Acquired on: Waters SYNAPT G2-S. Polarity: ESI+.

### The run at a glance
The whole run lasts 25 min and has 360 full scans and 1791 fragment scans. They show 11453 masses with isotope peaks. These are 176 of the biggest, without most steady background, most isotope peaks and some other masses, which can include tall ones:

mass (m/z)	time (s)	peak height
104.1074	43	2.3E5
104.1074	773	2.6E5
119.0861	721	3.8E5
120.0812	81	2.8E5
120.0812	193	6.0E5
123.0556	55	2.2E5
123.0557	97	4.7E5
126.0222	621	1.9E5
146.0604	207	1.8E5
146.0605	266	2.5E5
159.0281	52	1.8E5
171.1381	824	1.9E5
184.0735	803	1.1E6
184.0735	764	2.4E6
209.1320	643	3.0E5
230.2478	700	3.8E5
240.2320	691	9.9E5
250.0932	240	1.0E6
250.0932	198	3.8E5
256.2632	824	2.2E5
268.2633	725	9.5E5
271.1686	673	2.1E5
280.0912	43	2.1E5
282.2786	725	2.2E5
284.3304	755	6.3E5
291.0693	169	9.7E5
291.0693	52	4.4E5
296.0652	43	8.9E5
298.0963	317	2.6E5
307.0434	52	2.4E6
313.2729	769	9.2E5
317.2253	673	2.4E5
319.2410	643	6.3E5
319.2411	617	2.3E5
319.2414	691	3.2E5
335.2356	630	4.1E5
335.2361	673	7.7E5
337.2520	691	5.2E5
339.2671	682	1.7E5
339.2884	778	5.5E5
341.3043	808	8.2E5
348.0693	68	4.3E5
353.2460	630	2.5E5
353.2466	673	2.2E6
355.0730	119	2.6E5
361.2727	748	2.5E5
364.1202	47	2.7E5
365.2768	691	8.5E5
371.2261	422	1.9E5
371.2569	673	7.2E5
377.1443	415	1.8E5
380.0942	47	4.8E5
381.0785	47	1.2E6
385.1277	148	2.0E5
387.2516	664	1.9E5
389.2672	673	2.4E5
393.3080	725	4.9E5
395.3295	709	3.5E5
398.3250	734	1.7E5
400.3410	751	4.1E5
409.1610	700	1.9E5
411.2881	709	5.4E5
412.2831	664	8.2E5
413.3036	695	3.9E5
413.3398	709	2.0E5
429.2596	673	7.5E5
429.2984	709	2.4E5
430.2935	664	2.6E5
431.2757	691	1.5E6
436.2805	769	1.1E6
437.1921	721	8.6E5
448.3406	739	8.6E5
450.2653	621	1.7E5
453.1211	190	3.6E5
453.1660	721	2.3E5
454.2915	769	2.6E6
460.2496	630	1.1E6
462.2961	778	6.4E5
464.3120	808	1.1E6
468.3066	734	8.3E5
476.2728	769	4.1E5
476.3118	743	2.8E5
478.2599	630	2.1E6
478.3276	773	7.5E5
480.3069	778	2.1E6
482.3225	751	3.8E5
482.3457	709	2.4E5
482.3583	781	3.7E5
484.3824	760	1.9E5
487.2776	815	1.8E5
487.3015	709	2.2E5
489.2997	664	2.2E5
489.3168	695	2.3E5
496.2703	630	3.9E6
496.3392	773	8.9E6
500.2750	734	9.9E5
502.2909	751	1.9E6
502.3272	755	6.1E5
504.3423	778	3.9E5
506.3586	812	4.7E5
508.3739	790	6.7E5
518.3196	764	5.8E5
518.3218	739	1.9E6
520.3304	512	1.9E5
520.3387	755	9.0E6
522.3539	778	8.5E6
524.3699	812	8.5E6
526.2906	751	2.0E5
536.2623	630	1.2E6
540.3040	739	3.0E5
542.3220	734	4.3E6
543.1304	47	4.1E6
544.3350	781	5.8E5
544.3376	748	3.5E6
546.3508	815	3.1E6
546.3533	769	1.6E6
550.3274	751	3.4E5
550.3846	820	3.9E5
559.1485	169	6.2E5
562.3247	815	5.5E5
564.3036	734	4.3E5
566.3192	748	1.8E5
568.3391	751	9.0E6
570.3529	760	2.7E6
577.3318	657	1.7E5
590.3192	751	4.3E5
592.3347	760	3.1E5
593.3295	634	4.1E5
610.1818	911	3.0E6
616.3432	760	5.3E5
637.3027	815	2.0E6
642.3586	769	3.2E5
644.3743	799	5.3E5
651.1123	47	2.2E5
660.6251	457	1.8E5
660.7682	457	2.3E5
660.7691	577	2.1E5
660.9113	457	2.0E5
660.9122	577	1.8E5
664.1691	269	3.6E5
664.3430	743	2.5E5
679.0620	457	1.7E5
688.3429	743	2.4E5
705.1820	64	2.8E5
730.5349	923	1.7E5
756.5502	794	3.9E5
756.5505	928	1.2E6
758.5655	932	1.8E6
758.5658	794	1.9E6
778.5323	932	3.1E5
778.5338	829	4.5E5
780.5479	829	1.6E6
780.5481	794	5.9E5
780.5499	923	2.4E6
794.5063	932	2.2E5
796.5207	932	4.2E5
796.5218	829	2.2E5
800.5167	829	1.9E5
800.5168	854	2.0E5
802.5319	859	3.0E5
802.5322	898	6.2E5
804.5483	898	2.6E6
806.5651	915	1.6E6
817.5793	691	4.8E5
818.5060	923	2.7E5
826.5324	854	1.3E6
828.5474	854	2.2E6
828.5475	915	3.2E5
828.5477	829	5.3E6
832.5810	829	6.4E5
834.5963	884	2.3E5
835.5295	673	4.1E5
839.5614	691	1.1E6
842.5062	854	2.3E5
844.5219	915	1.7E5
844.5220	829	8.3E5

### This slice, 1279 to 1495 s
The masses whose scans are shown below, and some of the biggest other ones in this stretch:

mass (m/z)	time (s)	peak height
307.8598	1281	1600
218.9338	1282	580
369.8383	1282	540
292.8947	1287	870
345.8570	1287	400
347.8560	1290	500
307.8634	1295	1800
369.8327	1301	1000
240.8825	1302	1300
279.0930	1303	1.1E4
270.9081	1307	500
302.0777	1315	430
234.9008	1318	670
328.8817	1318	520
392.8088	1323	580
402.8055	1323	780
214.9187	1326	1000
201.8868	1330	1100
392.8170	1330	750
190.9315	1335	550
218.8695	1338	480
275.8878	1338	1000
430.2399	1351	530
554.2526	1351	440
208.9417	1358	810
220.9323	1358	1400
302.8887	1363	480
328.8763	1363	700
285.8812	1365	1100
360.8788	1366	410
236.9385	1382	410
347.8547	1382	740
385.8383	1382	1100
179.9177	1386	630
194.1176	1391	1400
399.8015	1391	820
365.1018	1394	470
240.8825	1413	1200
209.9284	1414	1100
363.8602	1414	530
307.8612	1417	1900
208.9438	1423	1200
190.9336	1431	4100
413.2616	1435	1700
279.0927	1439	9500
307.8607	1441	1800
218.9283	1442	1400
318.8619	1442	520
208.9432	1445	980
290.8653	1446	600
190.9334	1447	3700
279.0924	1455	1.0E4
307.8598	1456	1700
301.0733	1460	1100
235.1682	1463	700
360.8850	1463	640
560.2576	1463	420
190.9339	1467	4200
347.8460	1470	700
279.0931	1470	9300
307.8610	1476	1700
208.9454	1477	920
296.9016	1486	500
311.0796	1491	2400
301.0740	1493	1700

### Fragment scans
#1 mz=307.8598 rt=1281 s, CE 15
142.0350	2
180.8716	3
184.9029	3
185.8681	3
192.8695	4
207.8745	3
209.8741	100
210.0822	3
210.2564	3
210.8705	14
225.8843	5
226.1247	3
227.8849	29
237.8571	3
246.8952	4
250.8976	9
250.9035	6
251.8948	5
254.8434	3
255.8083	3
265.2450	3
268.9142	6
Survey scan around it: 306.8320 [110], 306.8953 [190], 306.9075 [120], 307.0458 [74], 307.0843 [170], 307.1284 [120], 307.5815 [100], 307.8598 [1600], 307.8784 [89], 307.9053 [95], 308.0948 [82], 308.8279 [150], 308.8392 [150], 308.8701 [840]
Likely inorganic or metal-containing ion. (p = 0.80)

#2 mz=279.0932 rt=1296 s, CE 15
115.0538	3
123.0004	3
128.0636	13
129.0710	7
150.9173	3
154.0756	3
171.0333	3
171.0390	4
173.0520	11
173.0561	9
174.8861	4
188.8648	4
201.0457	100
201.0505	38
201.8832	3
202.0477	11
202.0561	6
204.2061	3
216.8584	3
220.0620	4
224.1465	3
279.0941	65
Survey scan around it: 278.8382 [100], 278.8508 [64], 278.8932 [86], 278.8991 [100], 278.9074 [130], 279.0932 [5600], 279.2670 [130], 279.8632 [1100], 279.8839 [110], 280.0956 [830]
The ion is C18H16OP+. A better scan would help confirm this.

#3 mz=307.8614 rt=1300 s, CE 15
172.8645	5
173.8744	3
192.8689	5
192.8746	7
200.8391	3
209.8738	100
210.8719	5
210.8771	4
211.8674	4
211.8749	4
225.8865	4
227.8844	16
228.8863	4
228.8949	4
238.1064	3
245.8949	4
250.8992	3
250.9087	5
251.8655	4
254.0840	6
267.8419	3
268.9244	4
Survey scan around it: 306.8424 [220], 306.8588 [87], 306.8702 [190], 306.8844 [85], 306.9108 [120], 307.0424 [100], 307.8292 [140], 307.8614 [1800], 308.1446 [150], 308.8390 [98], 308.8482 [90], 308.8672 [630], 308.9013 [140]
Likely inorganic or metal-containing ion. (p = 0.80)

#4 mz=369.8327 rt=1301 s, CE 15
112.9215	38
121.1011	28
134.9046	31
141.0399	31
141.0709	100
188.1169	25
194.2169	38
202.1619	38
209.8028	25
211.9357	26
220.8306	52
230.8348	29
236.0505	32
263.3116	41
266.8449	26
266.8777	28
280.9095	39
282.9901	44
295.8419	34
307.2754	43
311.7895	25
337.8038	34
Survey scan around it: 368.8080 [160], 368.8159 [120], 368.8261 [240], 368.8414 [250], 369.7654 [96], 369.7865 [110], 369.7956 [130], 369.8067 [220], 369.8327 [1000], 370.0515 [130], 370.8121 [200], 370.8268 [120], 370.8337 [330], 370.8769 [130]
Fragments with one fitting formula: 141.0709 C11H9+, 121.1011 C9H13+. Formula: undetermined. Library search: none. The spectrum may be mixed.

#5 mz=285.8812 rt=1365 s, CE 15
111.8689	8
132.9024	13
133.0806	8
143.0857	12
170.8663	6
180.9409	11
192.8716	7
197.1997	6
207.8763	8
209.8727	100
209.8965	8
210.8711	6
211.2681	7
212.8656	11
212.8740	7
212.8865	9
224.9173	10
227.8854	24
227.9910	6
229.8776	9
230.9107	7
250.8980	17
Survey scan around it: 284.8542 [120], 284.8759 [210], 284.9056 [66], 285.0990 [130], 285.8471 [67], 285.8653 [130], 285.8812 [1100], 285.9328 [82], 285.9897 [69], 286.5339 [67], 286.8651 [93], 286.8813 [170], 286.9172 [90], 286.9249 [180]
Formula: undetermined. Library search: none.

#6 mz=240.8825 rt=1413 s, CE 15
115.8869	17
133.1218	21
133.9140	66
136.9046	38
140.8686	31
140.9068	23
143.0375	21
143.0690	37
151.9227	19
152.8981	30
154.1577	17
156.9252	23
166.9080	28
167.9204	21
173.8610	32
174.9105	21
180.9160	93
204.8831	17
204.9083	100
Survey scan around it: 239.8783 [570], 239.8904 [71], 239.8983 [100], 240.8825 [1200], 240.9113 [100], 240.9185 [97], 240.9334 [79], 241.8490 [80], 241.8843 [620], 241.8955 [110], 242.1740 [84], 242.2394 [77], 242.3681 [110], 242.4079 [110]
Losses from the precursor: HCl to 204.9083. Formula: undetermined. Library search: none.

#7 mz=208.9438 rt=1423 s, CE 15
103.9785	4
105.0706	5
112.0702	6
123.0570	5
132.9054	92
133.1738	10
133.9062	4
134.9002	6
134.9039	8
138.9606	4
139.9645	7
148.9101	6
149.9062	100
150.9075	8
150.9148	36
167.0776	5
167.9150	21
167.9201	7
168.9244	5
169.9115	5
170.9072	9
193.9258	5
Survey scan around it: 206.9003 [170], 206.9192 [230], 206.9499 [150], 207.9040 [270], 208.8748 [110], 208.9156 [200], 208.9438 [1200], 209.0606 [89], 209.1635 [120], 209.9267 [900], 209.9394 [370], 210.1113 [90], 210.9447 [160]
Likely inorganic or metal-containing ion. (p = 0.80) The spectrum may be mixed.

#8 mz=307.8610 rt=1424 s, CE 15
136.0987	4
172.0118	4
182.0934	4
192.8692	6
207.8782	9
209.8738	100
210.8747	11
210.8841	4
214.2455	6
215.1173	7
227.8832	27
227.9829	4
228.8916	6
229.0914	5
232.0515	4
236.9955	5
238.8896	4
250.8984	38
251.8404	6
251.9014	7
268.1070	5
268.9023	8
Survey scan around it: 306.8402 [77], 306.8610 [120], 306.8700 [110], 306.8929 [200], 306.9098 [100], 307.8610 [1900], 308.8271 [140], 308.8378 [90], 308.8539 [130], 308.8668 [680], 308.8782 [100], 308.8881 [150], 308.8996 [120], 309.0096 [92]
Likely inorganic or metal-containing ion. (p = 0.80)

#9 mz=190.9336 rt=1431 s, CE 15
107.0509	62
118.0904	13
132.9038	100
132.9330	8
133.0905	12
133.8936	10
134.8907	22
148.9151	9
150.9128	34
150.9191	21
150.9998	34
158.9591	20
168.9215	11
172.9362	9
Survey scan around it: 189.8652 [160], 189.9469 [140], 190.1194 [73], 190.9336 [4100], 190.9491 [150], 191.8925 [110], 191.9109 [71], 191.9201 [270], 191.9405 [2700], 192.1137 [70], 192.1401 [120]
Likely inorganic or metal-containing ion. A better scan would help confirm this. (p = 0.75)

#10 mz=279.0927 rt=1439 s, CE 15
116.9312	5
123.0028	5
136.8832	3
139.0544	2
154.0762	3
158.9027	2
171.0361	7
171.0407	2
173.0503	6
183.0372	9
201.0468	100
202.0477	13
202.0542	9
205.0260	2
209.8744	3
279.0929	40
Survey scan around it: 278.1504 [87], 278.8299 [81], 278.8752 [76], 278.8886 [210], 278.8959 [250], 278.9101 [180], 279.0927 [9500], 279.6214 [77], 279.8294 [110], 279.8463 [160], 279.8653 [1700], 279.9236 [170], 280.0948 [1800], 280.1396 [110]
[M+H]+ of C18H15OP; best candidate, uncertain: Triphenylphosphine oxide, O=P(c1ccccc1)(c1ccccc1)c1ccccc1. (p = 0.58). Class: Benzene and substituted derivatives. A better scan would help confirm this.
Ranked candidates for C18H15OP [M+H]+: Triphenylphosphine oxide, O=P(c1ccccc1)(c1ccccc1)c1ccccc1: 0.58 | none of these: 0.42
Peak assignments: 201.0468: C12H10OP+ loss of C6H6 | 279.0929: C18H16OP+ precursor

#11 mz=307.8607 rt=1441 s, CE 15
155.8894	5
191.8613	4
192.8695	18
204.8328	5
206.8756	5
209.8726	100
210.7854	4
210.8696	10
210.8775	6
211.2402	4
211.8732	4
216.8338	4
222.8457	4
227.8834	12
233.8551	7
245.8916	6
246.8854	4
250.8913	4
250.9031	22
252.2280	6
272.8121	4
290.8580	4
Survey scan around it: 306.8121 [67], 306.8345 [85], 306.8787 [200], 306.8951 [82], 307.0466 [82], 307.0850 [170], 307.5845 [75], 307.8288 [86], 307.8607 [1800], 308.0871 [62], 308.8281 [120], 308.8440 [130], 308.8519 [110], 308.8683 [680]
Likely inorganic or metal-containing ion. (p = 0.80)

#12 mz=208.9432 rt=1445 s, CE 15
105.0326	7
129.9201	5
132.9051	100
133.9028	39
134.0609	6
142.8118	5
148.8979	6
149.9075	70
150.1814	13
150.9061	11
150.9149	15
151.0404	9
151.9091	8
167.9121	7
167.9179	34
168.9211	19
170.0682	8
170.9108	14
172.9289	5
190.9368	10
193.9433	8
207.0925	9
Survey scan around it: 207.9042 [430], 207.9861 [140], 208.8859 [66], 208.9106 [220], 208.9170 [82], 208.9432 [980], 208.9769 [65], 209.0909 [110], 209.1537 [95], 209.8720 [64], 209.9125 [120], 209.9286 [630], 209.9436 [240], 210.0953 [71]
Likely inorganic or metal-containing ion. (p = 0.80) The spectrum may be mixed.

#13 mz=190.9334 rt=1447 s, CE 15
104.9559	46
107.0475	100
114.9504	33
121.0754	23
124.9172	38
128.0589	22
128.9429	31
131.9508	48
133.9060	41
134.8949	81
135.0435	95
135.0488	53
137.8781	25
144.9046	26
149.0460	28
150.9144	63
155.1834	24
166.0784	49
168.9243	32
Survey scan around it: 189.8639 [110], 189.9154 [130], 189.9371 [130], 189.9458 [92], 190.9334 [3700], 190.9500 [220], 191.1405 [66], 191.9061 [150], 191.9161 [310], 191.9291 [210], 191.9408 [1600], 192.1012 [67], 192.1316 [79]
Likely inorganic or metal-containing ion. A better scan would help confirm this. (p = 0.78)

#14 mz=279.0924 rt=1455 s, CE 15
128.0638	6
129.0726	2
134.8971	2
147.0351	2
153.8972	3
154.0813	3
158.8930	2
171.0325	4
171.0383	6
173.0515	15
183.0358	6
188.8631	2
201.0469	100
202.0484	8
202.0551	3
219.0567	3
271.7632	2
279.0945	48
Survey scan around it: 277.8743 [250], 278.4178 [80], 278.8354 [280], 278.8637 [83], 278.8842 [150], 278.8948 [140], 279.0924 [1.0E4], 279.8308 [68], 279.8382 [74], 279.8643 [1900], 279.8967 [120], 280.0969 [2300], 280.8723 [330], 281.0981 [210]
[M+H]+ of C18H15OP; best candidate, uncertain: Triphenylphosphine oxide, O=P(c1ccccc1)(c1ccccc1)c1ccccc1. (p = 0.66). Class: Benzene and substituted derivatives. A better scan would help confirm this.
Ranked candidates for C18H15OP [M+H]+: Triphenylphosphine oxide, O=P(c1ccccc1)(c1ccccc1)c1ccccc1: 0.66 | none of these: 0.34
Peak assignments: 201.0469: C12H10OP+ loss of C6H6 | 279.0945: C18H16OP+ precursor

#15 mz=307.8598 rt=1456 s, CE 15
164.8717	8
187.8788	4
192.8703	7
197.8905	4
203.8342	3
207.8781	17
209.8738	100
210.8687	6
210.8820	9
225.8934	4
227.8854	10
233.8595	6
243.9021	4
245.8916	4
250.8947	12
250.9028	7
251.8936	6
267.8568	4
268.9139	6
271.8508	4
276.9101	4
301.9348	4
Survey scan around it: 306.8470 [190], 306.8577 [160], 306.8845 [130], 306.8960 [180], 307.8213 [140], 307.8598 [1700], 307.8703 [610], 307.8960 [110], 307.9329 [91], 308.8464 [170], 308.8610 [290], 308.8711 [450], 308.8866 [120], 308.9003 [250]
Likely inorganic or metal-containing ion. A better scan would help confirm this. (p = 0.75) The spectrum may be mixed.

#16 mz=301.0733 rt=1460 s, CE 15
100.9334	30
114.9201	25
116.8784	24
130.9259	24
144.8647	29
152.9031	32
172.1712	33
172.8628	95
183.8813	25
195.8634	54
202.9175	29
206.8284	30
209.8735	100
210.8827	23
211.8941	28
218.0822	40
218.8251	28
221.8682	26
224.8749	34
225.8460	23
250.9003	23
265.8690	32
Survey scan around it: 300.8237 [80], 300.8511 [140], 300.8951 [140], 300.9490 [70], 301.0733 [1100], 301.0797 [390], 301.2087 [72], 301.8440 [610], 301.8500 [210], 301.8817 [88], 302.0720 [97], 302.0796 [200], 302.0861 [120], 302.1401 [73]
Ion formula probably C18H15NaOP+. This ion alone may not settle the call. Much of the strong signal is not assigned to this ion. The spectrum may be mixed.

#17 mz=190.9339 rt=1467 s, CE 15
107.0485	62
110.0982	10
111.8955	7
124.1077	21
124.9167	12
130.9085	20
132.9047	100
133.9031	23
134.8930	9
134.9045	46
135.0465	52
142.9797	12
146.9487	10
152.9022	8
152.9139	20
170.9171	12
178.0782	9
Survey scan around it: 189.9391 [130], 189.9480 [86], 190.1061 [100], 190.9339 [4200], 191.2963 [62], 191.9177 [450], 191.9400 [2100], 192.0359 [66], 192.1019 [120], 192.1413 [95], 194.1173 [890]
Likely inorganic or metal-containing ion. (p = 0.80)

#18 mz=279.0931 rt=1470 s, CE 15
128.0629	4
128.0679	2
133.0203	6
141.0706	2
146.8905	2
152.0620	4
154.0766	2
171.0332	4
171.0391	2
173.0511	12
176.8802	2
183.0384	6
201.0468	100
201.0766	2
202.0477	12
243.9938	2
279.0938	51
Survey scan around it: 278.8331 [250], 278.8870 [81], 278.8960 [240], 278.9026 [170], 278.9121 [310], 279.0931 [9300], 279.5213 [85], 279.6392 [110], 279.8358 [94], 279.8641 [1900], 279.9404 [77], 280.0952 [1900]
[M+H]+ of C18H15OP; best candidate, uncertain: Triphenylphosphine oxide, O=P(c1ccccc1)(c1ccccc1)c1ccccc1. (p = 0.58). Class: Benzene and substituted derivatives. A better scan would help confirm this.
Ranked candidates for C18H15OP [M+H]+: Triphenylphosphine oxide, O=P(c1ccccc1)(c1ccccc1)c1ccccc1: 0.58 | none of these: 0.42
Peak assignments: 201.0468: C12H10OP+ loss of C6H6 | 279.0938: C18H16OP+ precursor

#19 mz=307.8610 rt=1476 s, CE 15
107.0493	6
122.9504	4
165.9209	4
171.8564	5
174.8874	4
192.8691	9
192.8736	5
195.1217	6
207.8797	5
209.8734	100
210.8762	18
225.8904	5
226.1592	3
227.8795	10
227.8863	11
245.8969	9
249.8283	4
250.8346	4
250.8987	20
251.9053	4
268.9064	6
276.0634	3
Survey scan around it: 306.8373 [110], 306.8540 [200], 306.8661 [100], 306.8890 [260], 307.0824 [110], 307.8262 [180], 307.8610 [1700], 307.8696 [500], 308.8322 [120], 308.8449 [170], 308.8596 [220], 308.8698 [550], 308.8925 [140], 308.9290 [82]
Likely inorganic or metal-containing ion. (p = 0.80)

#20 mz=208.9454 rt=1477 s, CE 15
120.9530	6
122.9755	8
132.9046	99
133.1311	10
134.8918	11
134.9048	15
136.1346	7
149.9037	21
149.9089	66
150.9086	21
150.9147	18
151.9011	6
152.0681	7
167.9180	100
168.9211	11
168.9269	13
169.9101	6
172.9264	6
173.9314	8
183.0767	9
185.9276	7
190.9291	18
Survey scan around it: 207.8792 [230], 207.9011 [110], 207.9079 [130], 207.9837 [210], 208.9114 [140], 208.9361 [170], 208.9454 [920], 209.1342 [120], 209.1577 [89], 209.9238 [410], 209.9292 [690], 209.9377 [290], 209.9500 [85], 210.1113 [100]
Likely inorganic or metal-containing ion. (p = 0.80) The spectrum may be mixed.

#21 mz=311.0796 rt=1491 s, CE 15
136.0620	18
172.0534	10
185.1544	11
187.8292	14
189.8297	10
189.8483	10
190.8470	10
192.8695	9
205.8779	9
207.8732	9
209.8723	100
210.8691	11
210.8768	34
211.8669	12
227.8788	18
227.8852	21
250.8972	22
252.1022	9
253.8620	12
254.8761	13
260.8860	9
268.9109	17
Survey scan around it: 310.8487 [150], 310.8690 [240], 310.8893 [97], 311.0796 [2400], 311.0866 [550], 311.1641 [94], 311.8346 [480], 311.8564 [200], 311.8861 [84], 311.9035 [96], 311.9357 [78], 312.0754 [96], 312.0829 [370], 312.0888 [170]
Ion formula probably C12H15N4O4S+. Much of the strong signal is not assigned to this ion.

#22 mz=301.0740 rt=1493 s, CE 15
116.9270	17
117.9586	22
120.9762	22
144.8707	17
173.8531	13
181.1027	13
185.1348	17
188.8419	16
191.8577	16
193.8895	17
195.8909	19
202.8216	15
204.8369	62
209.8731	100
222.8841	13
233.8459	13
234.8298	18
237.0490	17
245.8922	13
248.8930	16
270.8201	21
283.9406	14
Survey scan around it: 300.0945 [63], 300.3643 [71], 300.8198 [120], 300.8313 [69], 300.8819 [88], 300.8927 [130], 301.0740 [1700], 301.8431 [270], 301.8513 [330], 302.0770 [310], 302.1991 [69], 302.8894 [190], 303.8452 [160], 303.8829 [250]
The ion is C18H15NaOP+. This ion alone may not settle the call. Much of the strong signal is not assigned to this ion.

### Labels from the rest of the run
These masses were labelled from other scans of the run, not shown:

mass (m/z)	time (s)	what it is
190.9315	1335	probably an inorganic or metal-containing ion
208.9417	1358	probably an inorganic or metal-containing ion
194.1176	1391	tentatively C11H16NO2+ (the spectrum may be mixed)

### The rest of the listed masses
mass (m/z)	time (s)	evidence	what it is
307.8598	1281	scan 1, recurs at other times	probably an inorganic or metal-containing ion (perhaps background, or a peak's tail)
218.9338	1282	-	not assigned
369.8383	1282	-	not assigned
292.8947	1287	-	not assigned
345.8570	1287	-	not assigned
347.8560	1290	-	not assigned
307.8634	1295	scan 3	probably an inorganic or metal-containing ion
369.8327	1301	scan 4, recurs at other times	not assigned (perhaps background, or a peak's tail)
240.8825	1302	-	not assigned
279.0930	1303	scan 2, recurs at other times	probably C18H16OP+ (perhaps background, or a peak's tail)
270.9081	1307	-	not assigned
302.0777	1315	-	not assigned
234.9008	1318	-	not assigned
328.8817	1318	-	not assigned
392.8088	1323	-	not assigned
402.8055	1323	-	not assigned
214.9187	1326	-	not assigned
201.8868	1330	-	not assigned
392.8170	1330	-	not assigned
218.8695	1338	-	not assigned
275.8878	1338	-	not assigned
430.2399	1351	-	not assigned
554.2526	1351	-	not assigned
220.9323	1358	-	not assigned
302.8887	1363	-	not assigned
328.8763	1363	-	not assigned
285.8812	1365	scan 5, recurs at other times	not assigned (perhaps background, or a peak's tail)
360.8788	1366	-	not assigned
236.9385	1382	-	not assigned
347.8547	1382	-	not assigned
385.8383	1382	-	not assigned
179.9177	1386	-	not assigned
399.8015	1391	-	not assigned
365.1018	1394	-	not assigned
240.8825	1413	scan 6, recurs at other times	not assigned (perhaps background, or a peak's tail)
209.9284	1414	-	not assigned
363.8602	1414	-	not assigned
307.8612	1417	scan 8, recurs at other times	probably an inorganic or metal-containing ion (perhaps background, or a peak's tail)
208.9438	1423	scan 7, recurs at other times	probably an inorganic or metal-containing ion (perhaps background, or a peak's tail)
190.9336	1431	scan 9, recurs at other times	probably an inorganic or metal-containing ion (perhaps background, or a peak's tail)
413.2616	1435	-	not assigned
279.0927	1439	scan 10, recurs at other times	tentatively Triphenylphosphine oxide, C18H15OP [M+H]+, usually a lab contaminant (perhaps background, or a peak's tail)
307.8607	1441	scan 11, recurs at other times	probably an inorganic or metal-containing ion (perhaps background, or a peak's tail)
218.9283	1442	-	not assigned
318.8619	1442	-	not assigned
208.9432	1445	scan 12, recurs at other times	probably an inorganic or metal-containing ion (perhaps background, or a peak's tail)
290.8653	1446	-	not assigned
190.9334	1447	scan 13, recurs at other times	probably an inorganic or metal-containing ion (perhaps background, or a peak's tail)
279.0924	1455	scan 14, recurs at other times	tentatively Triphenylphosphine oxide, C18H15OP [M+H]+, usually a lab contaminant (perhaps background, or a peak's tail)
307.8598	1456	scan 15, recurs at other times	probably an inorganic or metal-containing ion (perhaps background, or a peak's tail)
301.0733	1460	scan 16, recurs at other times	tentatively C18H15NaOP+ (the spectrum may be mixed) (perhaps background, or a peak's tail)
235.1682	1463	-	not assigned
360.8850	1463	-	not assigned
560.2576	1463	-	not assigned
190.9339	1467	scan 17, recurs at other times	probably an inorganic or metal-containing ion (perhaps background, or a peak's tail)
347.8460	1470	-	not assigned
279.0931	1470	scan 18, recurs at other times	tentatively Triphenylphosphine oxide, C18H15OP [M+H]+, usually a lab contaminant (perhaps background, or a peak's tail)
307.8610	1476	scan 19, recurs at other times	probably an inorganic or metal-containing ion (perhaps background, or a peak's tail)
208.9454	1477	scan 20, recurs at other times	probably an inorganic or metal-containing ion (perhaps background, or a peak's tail)
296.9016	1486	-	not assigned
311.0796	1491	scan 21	tentatively C12H15N4O4S+ (the spectrum may be mixed)
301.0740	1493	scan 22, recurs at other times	probably C18H15NaOP+ (the spectrum may be mixed) (perhaps background, or a peak's tail)